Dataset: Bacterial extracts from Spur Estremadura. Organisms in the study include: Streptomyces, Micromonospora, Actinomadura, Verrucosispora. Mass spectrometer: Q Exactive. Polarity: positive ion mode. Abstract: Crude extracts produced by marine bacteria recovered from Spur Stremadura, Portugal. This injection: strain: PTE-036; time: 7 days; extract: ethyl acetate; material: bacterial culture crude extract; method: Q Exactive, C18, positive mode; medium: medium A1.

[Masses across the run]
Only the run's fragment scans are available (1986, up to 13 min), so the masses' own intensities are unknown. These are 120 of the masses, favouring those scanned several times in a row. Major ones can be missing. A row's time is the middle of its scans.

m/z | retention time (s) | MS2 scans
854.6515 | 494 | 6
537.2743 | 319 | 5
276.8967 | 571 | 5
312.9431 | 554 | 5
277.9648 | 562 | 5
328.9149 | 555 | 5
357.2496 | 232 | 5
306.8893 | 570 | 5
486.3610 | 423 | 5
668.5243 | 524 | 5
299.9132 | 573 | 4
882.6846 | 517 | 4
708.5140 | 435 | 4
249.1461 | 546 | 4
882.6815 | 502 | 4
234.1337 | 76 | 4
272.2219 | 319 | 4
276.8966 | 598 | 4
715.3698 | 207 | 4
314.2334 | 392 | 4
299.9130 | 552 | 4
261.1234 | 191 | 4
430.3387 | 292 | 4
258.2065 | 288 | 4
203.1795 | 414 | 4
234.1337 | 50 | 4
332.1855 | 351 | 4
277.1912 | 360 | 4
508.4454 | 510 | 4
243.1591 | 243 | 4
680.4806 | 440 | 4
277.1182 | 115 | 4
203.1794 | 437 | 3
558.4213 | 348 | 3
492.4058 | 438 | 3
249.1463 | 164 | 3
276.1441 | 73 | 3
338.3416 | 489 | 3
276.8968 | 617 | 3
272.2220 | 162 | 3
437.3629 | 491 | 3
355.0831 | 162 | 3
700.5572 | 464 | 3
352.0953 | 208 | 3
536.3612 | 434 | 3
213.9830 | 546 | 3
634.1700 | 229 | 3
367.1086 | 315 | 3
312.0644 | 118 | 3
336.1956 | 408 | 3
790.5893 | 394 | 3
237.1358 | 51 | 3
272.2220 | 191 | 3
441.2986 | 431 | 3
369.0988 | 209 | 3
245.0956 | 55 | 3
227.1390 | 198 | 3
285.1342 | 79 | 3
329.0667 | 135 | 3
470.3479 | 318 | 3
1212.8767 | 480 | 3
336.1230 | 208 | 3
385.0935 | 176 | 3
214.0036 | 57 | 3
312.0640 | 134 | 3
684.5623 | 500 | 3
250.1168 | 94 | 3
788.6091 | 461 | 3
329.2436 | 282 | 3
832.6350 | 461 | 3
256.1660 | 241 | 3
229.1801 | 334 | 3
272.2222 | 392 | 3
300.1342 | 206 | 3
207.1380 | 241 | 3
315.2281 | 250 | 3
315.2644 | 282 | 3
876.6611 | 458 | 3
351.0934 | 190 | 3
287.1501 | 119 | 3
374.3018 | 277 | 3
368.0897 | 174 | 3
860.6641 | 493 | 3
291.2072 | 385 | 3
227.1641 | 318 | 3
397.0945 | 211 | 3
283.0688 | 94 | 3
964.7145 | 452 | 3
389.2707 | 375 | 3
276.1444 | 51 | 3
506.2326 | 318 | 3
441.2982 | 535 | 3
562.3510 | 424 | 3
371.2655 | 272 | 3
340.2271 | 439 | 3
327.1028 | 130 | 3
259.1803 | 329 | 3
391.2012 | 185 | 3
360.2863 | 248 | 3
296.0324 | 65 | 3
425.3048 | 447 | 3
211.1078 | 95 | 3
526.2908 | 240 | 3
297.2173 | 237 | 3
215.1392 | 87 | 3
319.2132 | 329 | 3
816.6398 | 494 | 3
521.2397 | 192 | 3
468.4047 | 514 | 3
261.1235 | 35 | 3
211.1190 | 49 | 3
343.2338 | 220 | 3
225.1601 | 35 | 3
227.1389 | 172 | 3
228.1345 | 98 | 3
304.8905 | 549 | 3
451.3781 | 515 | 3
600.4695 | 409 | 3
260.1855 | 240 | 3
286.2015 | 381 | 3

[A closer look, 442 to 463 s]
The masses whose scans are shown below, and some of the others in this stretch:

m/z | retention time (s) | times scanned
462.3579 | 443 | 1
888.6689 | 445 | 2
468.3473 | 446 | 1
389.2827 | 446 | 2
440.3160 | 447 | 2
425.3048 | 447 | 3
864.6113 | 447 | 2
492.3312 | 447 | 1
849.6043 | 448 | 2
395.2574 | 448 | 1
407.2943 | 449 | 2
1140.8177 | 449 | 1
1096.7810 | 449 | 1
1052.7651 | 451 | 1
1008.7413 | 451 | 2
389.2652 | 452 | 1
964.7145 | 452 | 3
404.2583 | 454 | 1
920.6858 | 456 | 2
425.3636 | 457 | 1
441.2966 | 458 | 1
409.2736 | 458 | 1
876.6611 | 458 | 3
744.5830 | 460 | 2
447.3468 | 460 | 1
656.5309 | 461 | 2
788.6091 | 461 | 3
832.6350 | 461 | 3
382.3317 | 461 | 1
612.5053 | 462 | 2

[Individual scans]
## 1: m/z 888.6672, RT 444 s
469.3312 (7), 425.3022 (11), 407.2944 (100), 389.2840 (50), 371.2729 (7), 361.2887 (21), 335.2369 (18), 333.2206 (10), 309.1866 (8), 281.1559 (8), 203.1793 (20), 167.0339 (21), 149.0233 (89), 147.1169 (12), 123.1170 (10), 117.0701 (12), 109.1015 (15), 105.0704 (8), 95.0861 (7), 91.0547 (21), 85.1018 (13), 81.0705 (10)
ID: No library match. No formula scored well. Fragments with one fitting formula: 147.1169 C11H15+, 117.0701 C9H9+, 109.1015 C8H13+, 91.0547 C7H7+, 85.1018 C6H13+.

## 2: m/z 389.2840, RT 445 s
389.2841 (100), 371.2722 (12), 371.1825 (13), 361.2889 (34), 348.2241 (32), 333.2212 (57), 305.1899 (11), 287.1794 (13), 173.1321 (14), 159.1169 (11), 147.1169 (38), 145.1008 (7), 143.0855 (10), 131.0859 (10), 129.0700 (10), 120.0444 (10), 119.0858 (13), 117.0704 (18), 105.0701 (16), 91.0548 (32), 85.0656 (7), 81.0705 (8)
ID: Tentative composition C28H37O+. This ion alone may not settle the call.

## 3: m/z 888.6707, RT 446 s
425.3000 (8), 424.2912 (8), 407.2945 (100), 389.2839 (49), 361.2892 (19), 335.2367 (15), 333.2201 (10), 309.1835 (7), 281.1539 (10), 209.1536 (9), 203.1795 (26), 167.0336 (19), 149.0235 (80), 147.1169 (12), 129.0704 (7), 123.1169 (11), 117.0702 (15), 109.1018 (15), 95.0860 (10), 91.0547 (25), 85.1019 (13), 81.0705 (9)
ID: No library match. No formula scored well. Fragments with one fitting formula: 147.1169 C11H15+, 123.1169 C9H15+, 117.0702 C9H9+, 109.1018 C8H13+, 91.0547 C7H7+.

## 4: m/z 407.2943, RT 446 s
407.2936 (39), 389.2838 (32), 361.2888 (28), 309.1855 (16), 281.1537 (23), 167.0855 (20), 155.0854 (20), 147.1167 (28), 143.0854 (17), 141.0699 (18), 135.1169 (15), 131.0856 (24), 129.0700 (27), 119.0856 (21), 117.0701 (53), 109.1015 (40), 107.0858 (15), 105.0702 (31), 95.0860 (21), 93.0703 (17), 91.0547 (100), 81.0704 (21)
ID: Fragment formulas: 117.0701 C9H9+, 109.1015 C8H13+, 91.0547 C7H7+. Tentative composition C28H39O2+.

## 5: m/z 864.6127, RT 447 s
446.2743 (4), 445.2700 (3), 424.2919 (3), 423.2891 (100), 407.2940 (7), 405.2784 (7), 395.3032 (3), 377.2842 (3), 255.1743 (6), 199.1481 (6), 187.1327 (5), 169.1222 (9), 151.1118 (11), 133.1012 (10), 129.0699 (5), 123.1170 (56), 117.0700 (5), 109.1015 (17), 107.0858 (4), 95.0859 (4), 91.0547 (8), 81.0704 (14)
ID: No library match. No formula scored well. Fragments with one fitting formula: 151.1118 C10H15O+, 133.1012 C10H13+, 123.1170 C9H15+, 109.1015 C8H13+, 81.0704 C6H9+.

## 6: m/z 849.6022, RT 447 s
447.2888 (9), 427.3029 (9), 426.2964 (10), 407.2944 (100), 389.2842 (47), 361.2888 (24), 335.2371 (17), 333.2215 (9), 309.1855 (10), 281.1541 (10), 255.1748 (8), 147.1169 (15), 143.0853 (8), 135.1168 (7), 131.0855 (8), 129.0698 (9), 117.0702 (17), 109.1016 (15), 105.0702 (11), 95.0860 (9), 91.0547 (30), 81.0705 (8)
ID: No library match. No formula scored well. Fragments with one fitting formula: 147.1169 C11H15+, 117.0702 C9H9+, 109.1016 C8H13+, 105.0702 C8H9+, 91.0547 C7H7+.

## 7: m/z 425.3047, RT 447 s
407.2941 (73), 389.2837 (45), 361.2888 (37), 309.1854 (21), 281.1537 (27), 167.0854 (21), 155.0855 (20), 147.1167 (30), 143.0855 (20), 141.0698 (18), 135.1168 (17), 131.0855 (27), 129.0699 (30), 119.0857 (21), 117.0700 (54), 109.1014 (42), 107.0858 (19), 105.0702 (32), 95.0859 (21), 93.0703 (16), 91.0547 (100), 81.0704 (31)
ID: Composition C28H41O3+; not identified further.

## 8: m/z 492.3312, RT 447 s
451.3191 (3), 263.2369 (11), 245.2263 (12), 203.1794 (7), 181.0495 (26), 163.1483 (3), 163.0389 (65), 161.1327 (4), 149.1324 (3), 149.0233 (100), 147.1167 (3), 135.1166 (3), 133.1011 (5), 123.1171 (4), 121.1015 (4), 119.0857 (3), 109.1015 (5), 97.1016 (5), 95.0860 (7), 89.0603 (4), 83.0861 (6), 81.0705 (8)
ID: Ion C28H46NO6+, likely [M+NH4]+ of C28H42O6; structure open.

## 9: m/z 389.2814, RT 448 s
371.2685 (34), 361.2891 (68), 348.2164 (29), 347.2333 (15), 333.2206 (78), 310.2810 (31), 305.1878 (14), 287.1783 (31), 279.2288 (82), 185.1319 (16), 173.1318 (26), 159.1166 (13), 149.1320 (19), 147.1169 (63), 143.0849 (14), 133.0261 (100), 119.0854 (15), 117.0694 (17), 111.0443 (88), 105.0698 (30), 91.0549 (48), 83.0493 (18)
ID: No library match. No formula scored well. Fragments with one fitting formula: 149.1320 C11H17+, 147.1169 C11H15+, 111.0443 C6H7O2+, 105.0698 C8H9+, 91.0549 C7H7+.

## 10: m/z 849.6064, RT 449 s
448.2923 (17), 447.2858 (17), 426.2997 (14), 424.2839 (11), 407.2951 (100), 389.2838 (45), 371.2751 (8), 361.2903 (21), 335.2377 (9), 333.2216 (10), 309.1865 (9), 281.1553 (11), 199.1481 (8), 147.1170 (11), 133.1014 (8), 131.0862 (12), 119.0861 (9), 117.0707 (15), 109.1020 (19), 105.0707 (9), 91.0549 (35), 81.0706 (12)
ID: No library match. No formula scored well. Fragments with one fitting formula: 147.1170 C11H15+, 133.1014 C10H13+, 131.0862 C10H11+, 119.0861 C9H11+, 91.0549 C7H7+.

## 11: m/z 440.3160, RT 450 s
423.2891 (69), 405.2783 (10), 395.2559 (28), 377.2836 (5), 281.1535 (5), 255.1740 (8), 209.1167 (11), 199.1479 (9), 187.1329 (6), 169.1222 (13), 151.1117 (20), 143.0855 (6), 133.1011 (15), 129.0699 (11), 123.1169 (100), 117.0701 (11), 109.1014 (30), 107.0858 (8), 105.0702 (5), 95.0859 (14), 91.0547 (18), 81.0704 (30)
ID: Composition C28H42NO3+; not identified further.

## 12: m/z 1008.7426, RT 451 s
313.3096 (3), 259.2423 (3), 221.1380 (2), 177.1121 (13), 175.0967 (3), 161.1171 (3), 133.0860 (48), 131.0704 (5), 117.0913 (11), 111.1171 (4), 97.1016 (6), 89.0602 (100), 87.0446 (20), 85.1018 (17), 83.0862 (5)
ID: Tentatively CCCCCCCCCCCCCCCCOCCOCCOCCOCCOCCOCCOCCOCCOCCOCCOCCOCCOCCOCCOCCOCCOCCO or a related isomer (C50H102O18, [M+NH4]+).

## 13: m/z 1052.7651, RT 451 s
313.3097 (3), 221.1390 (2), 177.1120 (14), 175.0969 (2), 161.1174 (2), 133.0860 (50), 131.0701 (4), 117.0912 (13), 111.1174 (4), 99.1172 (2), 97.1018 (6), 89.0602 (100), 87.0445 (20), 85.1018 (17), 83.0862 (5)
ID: Tentatively CCCCCCCCCCCCCCCCOCCOCCOCCOCCOCCOCCOCCOCCOCCOCCOCCOCCOCCOCCOCCOCCOCCOCCO or a related isomer (C52H106O19, [M+NH4]+).

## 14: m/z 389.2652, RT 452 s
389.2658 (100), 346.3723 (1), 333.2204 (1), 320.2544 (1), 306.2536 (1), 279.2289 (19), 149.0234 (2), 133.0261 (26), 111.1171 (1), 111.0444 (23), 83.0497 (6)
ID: Ion C22H38NaO4+, likely [M+Na]+ of C22H38O4; structure open.
Ranked candidates for C22H38O4 [M+Na]+:
  CCCCCCCCCCCCCCCC(=O)OCc1ccc(CO)o1 (in silico), p=0.15
  something else, p=0.85

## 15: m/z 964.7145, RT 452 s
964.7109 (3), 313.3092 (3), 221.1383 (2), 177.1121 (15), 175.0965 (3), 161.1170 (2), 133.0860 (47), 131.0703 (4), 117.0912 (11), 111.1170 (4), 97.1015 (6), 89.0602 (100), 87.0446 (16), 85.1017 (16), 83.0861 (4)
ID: Ion C48H102NO17+, likely [M+NH4]+ of C48H98O17; structure open.

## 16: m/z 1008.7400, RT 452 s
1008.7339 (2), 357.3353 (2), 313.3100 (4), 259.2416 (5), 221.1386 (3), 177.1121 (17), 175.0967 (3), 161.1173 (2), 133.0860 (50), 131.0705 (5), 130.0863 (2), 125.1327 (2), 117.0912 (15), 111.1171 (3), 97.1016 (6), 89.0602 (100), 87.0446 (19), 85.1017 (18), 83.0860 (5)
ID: Tentatively CCCCCCCCCCCCCCCCOCCOCCOCCOCCOCCOCCOCCOCCOCCOCCOCCOCCOCCOCCOCCOCCOCCO or a related isomer (C50H102O18, [M+NH4]+).

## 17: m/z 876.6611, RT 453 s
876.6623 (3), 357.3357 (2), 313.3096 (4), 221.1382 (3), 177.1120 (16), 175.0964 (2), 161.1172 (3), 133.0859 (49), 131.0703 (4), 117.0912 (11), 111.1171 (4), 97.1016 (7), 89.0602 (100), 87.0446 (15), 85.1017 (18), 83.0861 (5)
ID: Assigned ions: 177.1120 C8H17O4+, 133.0859 C6H13O3+, 89.0602 C4H9O2+, 85.1017 C6H13+. Ion C44H94NO15+, likely [M+NH4]+ of C44H90O15; structure open. Class: Organooxygen compounds.
Ranked candidates for C44H90O15 [M+NH4]+:
  CCCCCCCCCCCCCCCCOCCOCCOCCOCCOCCOCCOCCOCCOCCOCCOCCOCCOCCOCCO, p=0.43
  something else, p=0.57

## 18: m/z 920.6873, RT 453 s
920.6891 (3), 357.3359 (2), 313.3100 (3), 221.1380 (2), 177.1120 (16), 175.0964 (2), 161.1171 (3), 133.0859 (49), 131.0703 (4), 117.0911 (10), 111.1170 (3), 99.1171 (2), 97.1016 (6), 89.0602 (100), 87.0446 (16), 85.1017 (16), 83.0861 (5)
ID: Tentatively CCCCCCCCCCCCCCCCOCCOCCOCCOCCOCCOCCOCCOCCOCCOCCOCCOCCOCCOCCOCCO or a related isomer (C46H94O16, [M+NH4]+). Class: Organooxygen compounds.
Ranked candidates for C46H94O16 [M+NH4]+:
  CCCCCCCCCCCCCCCCOCCOCCOCCOCCOCCOCCOCCOCCOCCOCCOCCOCCOCCOCCOCCO, p=0.37
  something else, p=0.63

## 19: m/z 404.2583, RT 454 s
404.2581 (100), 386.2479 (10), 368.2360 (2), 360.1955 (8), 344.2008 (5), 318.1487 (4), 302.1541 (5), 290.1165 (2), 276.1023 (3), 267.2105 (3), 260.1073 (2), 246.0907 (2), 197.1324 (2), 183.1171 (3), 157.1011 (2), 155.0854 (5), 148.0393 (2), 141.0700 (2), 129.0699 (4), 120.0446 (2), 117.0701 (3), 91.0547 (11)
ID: Composition C27H34NO2+; not identified further.

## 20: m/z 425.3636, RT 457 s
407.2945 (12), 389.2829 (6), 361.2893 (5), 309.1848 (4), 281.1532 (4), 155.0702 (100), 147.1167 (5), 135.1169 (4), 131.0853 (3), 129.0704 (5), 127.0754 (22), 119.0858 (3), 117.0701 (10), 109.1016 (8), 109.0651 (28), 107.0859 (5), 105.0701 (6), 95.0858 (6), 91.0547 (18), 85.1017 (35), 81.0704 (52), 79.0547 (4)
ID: Assigned ions: 155.0702 C8H11O3+, 85.1017 C6H13+, 81.0704 C6H9+. Likely DINCH, CC(C)CCCCCCOC(=O)C1CCCCC1C(=O)OCCCCCCC(C)C (C26H48O4, [M+H]+). Class: Fatty Acyls.
Ranked candidates for C26H48O4 [M+H]+:
  DINCH, CC(C)CCCCCCOC(=O)C1CCCCC1C(=O)OCCCCCCC(C)C, p=0.77
  dinonyl cyclohexane-1,2-dicarboxylate, CCCCCCCCCOC(=O)C1CCCCC1C(=O)OCCCCCCCCC, p=0.04
  something else, p=0.19

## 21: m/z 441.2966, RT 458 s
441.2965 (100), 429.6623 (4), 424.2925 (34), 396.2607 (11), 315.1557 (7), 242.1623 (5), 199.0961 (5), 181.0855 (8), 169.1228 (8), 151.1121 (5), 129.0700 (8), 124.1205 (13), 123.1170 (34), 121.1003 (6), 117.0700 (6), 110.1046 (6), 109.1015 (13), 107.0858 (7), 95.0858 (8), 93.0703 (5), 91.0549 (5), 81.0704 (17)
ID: Tentative composition C26H42NaO4+. This ion alone may not settle the call.

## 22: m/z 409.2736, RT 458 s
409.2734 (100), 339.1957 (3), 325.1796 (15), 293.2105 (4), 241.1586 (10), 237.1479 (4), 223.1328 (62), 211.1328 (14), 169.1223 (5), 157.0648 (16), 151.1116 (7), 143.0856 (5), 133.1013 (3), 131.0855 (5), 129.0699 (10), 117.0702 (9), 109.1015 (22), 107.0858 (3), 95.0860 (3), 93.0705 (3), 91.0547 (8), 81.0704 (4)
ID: Composition C27H37O3+; not identified further.

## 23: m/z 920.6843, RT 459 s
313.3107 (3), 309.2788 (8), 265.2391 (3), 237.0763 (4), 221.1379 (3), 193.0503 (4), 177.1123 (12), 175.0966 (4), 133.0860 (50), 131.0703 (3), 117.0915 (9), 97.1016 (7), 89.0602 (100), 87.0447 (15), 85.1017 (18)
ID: Tentatively CCCCCCCCCCCCCCCCOCCOCCOCCOCCOCCOCCOCCOCCOCCOCCOCCOCCOCCOCCOCCO or a related isomer (C46H94O16, [M+NH4]+).
Ranked candidates for C46H94O16 [M+NH4]+:
  CCCCCCCCCCCCCCCCOCCOCCOCCOCCOCCOCCOCCOCCOCCOCCOCCOCCOCCOCCOCCO, p=0.37
  something else, p=0.63

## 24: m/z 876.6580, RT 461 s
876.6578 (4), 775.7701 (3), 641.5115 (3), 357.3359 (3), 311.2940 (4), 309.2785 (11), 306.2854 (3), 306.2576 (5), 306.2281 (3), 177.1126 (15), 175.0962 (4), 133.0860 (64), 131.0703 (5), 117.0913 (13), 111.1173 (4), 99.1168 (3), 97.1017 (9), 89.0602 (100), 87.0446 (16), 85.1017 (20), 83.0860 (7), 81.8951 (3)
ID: Peaks explained: 133.0860 C6H13O3+, 89.0602 C4H9O2+, 85.1017 C6H13+. Tentatively CCCCCCCCCCCCCCCCOCCOCCOCCOCCOCCOCCOCCOCCOCCOCCOCCOCCOCCOCCO or a related isomer (C44H90O15, [M+NH4]+). Class: Organooxygen compounds.
Ranked candidates for C44H90O15 [M+NH4]+:
  CCCCCCCCCCCCCCCCOCCOCCOCCOCCOCCOCCOCCOCCOCCOCCOCCOCCOCCOCCO, p=0.43
  something else, p=0.57

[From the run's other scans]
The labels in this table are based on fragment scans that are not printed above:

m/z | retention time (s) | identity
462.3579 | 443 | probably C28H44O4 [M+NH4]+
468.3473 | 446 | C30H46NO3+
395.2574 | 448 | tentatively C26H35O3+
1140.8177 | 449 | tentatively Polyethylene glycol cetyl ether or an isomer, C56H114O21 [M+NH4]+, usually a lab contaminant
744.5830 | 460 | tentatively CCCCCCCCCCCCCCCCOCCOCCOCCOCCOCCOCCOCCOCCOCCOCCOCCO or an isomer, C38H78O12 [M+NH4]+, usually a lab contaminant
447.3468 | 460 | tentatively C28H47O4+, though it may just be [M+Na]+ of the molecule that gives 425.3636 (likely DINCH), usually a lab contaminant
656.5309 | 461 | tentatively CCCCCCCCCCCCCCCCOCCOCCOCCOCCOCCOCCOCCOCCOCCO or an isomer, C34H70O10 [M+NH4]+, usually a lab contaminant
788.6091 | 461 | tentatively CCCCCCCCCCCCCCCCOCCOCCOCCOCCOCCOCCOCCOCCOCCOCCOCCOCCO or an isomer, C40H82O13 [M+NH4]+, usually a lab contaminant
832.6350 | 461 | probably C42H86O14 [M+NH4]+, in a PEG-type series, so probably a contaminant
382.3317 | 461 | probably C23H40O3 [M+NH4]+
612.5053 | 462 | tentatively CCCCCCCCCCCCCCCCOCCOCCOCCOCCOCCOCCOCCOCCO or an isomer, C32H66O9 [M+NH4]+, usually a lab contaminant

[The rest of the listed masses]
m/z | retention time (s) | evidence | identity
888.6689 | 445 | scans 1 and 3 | unassigned
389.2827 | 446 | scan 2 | tentatively C28H37O+
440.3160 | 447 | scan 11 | C28H42NO3+
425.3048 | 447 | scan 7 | C28H41O3+
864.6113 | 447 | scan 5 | unassigned
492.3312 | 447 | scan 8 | probably C28H42O6 [M+NH4]+
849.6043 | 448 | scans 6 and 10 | unassigned
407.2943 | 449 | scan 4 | tentatively C28H39O2+
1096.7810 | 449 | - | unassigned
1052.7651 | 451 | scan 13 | tentatively CCCCCCCCCCCCCCCCOCCOCCOCCOCCOCCOCCOCCOCCOCCOCCOCCOCCOCCOCCOCCOCCOCCOCCO or an isomer, C52H106O19 [M+NH4]+, usually a lab contaminant
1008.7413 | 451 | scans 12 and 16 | tentatively CCCCCCCCCCCCCCCCOCCOCCOCCOCCOCCOCCOCCOCCOCCOCCOCCOCCOCCOCCOCCOCCOCCO or an isomer, C50H102O18 [M+NH4]+, usually a lab contaminant
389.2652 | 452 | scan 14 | probably C22H38O4 [M+Na]+
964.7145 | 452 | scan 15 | probably C48H98O17 [M+NH4]+, in a PEG-type series, so probably a contaminant
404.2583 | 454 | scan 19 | C27H34NO2+
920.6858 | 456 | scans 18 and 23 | tentatively CCCCCCCCCCCCCCCCOCCOCCOCCOCCOCCOCCOCCOCCOCCOCCOCCOCCOCCOCCOCCO or an isomer, C46H94O16 [M+NH4]+, usually a lab contaminant
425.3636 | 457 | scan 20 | likely DINCH, C26H48O4 [M+H]+, usually a lab contaminant
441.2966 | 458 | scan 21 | tentatively C26H42NaO4+
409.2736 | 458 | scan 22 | C27H37O3+
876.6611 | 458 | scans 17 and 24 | tentatively CCCCCCCCCCCCCCCCOCCOCCOCCOCCOCCOCCOCCOCCOCCOCCOCCOCCOCCOCCO or an isomer, C44H90O15 [M+NH4]+, usually a lab contaminant